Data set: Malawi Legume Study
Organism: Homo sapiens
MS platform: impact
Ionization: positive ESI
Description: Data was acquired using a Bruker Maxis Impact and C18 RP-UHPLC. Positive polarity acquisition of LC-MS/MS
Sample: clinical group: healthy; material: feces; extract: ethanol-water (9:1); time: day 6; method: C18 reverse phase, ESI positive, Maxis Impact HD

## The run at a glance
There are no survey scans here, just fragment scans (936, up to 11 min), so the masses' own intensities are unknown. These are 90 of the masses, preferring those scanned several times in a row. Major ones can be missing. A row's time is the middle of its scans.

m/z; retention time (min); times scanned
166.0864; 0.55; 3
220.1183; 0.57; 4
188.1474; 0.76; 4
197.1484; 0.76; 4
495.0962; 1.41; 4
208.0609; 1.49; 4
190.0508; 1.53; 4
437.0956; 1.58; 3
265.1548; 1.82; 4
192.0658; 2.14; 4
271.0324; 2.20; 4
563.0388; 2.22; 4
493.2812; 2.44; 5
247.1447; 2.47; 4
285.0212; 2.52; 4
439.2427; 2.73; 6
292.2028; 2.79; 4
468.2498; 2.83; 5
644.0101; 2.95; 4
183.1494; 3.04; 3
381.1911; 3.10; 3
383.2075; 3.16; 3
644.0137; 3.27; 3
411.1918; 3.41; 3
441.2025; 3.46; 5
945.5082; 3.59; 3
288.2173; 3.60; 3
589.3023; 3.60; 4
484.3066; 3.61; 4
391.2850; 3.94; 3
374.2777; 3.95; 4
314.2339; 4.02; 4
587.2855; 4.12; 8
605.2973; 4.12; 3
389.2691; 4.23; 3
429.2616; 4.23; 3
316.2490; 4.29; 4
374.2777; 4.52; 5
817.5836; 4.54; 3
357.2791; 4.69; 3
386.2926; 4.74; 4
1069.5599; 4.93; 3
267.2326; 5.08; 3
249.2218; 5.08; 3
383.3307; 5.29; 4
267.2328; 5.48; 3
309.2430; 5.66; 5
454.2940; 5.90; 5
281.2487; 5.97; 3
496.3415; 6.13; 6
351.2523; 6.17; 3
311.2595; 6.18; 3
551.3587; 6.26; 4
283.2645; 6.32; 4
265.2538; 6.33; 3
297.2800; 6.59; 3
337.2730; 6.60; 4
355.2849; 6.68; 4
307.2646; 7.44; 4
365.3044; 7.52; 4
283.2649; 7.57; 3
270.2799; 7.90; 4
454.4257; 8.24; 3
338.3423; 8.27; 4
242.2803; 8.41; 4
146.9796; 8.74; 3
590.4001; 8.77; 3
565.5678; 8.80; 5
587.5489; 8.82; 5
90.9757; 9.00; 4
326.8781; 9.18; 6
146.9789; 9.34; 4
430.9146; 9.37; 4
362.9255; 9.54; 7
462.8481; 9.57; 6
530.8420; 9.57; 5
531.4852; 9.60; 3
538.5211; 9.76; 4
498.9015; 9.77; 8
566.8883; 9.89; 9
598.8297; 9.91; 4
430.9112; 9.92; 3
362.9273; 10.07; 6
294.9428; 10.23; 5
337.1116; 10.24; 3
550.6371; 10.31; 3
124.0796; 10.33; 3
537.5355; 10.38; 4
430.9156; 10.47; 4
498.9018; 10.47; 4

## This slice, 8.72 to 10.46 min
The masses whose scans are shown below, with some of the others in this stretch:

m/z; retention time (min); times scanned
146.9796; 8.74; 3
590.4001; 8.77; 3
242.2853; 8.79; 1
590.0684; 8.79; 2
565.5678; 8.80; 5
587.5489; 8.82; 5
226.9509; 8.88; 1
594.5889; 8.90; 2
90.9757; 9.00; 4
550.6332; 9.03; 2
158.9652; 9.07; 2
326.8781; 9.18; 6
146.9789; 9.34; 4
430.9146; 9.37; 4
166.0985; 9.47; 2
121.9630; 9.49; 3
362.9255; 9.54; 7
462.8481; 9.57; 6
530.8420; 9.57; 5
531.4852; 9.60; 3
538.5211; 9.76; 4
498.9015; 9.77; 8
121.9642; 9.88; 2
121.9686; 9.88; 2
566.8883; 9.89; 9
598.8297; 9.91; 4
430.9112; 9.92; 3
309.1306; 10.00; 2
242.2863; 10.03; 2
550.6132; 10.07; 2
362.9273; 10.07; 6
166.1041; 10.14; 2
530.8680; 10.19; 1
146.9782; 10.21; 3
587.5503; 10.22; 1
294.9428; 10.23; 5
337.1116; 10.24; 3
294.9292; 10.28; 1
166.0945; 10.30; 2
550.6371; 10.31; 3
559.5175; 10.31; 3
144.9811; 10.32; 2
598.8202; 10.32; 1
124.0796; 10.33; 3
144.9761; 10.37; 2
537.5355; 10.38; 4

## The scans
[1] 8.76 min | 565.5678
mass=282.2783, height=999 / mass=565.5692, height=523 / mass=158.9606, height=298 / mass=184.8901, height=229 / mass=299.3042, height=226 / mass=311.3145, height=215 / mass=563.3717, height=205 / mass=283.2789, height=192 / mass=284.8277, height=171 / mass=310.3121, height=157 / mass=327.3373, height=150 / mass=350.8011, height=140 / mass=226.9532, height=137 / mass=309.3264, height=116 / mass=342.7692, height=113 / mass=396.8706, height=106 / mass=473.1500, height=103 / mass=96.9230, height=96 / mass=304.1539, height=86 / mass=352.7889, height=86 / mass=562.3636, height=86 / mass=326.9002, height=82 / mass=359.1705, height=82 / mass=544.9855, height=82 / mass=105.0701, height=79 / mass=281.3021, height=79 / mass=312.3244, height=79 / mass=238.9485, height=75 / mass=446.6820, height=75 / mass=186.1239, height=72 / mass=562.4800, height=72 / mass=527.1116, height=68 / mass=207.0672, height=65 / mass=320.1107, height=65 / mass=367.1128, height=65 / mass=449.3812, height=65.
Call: Tentative composition C36H73N2O2+.

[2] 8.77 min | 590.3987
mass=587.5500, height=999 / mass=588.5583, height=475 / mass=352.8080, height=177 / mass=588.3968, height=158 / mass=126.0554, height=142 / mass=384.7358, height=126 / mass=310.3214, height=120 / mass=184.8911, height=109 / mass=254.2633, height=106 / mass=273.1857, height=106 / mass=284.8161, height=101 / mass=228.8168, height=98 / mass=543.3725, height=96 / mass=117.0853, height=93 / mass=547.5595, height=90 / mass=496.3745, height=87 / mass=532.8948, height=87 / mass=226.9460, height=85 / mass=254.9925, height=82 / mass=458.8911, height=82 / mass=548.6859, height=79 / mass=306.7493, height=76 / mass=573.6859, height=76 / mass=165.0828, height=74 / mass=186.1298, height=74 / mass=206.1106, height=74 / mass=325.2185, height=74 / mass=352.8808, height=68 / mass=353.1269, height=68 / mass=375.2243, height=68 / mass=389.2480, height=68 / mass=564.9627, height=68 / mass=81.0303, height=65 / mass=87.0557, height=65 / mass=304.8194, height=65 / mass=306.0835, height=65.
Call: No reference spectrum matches. No formula scored well. Low-mass fragments fit 126.0554 C6H8NO2+, 87.0557 C3H7N2O+.

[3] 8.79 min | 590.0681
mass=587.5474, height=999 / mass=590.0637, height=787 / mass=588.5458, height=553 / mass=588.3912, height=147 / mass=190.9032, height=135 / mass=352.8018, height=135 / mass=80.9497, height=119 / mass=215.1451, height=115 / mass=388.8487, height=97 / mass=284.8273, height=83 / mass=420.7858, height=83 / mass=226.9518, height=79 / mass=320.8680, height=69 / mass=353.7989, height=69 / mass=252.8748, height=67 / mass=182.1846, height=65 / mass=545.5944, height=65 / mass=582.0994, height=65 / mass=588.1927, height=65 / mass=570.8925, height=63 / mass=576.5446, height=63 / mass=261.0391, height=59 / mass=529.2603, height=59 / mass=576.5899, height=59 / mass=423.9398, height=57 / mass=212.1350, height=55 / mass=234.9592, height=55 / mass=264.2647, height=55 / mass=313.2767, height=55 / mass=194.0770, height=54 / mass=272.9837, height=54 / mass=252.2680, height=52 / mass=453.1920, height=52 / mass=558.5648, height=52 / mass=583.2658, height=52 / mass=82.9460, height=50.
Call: Reads as inorganic or metal-containing ion. Estimated probability 0.65.

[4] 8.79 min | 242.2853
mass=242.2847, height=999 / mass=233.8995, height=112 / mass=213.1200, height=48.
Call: Tentative composition C16H36N+. This scan alone may not settle the call.

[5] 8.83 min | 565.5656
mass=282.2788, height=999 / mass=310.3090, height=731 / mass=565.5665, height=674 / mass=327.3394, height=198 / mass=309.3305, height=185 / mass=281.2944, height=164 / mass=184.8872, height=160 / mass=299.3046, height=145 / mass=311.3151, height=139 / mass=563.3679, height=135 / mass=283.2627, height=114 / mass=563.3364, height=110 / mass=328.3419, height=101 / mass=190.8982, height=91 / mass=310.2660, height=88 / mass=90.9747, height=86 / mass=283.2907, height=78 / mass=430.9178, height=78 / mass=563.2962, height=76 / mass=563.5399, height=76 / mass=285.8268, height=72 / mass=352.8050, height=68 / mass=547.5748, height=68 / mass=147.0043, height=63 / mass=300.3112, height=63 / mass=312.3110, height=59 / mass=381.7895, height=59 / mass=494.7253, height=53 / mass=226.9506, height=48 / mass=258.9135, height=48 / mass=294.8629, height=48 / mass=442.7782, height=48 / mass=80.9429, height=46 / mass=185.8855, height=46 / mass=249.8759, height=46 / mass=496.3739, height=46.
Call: Ion formula C36H73N2O2+; adduct and structure open. This scan alone may not settle the call.

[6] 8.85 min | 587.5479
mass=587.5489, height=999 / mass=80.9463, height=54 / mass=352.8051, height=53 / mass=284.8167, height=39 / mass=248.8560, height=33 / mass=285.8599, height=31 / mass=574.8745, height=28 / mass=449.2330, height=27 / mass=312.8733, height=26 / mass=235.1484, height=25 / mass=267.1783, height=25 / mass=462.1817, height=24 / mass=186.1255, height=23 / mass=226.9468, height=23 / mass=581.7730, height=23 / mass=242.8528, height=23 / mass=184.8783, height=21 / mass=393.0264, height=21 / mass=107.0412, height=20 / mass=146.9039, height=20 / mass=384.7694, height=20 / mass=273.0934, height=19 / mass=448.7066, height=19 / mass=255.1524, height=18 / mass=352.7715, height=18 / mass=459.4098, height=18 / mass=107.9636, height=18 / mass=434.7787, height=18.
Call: Tentative composition C36H72N2NaO2+. Another ion of the same compound would help confirm this.

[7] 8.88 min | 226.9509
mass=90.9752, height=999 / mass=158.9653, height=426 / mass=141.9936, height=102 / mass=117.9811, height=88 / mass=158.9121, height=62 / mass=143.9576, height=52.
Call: Reads as salt cluster ion. Estimated probability 0.80.

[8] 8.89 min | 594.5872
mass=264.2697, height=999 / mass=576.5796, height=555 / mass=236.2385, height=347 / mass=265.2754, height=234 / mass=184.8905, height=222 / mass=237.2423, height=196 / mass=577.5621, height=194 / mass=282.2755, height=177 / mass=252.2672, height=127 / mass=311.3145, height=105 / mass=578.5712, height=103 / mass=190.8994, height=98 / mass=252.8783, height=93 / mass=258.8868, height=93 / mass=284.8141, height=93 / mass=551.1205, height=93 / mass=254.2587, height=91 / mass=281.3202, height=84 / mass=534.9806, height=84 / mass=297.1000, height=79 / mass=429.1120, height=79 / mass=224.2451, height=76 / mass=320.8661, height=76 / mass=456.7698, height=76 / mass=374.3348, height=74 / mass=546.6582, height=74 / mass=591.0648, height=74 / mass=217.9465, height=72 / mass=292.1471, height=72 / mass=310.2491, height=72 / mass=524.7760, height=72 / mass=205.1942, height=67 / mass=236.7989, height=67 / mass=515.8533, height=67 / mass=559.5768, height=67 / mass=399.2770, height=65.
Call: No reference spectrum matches. No formula scored well. Mass differences fit NH3 to 577.5621.

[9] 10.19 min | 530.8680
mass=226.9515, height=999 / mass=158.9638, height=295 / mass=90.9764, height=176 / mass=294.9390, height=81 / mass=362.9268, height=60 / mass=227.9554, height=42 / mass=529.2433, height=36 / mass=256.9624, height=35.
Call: Reads as inorganic or metal-containing ion. Estimated probability 0.65.

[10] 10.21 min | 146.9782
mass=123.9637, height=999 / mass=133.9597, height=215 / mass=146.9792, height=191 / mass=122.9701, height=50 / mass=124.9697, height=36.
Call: Reads as inorganic or metal-containing ion. Estimated probability 0.80.

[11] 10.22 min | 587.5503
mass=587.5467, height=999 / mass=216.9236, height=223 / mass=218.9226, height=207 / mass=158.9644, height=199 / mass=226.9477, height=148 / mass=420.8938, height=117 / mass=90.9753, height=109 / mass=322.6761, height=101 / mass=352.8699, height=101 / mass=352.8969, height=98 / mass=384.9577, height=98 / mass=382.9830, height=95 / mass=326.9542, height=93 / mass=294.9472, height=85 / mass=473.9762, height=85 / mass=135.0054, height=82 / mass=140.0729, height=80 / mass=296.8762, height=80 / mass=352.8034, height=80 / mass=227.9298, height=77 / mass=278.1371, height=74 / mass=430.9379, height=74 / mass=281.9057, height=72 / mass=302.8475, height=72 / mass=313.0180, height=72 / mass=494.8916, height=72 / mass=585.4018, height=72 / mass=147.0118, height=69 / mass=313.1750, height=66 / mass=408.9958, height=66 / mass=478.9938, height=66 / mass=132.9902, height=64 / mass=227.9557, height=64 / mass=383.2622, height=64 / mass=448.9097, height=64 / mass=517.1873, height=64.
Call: Reads as inorganic or metal-containing ion. Estimated probability 0.65.

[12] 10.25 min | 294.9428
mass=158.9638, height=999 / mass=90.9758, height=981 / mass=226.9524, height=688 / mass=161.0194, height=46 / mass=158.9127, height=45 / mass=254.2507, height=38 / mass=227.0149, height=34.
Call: Reads as inorganic or metal-containing ion. Estimated probability 0.80.

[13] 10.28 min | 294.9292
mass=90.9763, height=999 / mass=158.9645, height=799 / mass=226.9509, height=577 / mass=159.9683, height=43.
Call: Reads as inorganic or metal-containing ion. Estimated probability 0.80.

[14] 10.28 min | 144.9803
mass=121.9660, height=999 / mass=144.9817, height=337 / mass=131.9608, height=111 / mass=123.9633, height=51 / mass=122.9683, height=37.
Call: Reads as inorganic or metal-containing ion. Estimated probability 0.80.

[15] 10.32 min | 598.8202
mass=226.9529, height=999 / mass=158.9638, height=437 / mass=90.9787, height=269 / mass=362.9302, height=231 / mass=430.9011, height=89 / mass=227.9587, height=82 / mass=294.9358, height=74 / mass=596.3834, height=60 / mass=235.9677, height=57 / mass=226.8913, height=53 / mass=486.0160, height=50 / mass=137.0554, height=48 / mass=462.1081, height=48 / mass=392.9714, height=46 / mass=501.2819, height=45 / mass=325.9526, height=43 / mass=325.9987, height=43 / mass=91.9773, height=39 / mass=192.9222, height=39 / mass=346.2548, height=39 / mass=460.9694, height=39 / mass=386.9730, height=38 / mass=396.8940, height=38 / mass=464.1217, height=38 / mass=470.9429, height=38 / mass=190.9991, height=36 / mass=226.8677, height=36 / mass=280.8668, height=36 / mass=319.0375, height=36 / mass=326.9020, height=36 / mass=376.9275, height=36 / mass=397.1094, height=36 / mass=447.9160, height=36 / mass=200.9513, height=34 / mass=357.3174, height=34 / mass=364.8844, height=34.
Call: Reads as inorganic or metal-containing ion. Estimated probability 0.65.

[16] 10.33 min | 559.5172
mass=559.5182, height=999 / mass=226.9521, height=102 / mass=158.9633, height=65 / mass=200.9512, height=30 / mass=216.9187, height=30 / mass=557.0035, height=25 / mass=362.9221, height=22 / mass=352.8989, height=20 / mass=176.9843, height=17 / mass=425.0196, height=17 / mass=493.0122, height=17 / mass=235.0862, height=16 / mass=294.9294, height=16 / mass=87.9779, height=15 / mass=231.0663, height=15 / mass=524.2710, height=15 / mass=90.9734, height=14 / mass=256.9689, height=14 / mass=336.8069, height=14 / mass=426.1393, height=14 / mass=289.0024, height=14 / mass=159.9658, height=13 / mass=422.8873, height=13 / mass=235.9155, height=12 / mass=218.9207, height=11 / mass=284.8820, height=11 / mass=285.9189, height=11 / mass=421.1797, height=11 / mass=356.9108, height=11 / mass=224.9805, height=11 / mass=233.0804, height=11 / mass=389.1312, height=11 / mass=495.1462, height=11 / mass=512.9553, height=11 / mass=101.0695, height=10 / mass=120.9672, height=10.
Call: Tentative composition C34H68N2NaO2+. Another ion of the same compound would help confirm this.

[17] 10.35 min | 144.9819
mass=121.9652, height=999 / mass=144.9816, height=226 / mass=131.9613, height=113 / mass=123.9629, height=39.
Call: Reads as inorganic or metal-containing ion. Estimated probability 0.80.

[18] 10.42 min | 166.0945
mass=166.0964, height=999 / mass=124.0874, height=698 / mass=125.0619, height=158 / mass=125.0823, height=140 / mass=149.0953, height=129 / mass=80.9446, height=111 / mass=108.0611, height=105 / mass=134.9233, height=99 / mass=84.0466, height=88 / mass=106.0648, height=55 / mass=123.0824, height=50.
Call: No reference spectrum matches. No formula scored well. Low-mass fragments fit 125.0823 C5H9N4+.

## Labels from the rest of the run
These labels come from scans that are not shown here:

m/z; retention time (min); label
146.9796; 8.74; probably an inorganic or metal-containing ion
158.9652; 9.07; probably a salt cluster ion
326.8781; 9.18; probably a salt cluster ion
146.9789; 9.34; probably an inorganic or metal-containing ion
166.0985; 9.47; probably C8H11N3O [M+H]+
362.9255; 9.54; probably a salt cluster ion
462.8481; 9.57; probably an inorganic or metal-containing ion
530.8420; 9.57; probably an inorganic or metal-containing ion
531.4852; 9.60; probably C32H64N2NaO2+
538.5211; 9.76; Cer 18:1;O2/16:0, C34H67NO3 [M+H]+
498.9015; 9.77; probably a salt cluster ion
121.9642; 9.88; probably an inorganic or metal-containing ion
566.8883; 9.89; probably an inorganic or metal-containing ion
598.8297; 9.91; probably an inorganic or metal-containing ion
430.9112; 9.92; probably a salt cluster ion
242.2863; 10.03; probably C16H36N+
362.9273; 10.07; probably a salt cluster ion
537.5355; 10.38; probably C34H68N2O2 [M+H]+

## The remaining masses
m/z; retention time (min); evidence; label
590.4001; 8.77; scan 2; unlabelled
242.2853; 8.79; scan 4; tentatively C16H36N+
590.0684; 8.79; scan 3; probably an inorganic or metal-containing ion
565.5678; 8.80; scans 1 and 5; tentatively C36H73N2O2+
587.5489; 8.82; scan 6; tentatively C36H72N2NaO2+
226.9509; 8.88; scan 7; probably a salt cluster ion
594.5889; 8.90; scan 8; unlabelled
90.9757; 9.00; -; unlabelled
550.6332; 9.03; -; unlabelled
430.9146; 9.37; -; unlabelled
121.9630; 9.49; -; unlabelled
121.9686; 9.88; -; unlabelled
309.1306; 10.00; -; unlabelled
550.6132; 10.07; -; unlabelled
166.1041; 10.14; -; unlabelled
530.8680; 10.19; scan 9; probably an inorganic or metal-containing ion
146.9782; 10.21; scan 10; probably an inorganic or metal-containing ion
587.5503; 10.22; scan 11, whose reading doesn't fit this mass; unlabelled
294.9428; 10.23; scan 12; probably an inorganic or metal-containing ion
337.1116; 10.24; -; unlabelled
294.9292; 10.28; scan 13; probably an inorganic or metal-containing ion
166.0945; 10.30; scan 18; unlabelled
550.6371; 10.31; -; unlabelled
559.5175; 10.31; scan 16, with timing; probably [M+Na]+ of the molecule that gives 537.5355 (C34H68N2O2)
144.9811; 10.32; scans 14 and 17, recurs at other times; probably an inorganic or metal-containing ion (perhaps background, or a peak's tail)
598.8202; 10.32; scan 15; probably an inorganic or metal-containing ion
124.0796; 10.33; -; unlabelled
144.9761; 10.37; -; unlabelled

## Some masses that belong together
- At 10.38 min, 2 masses probably come from one molecule, C34H68N2O2: 537.5355 [M+H]+ and 559.5175 [M+Na]+.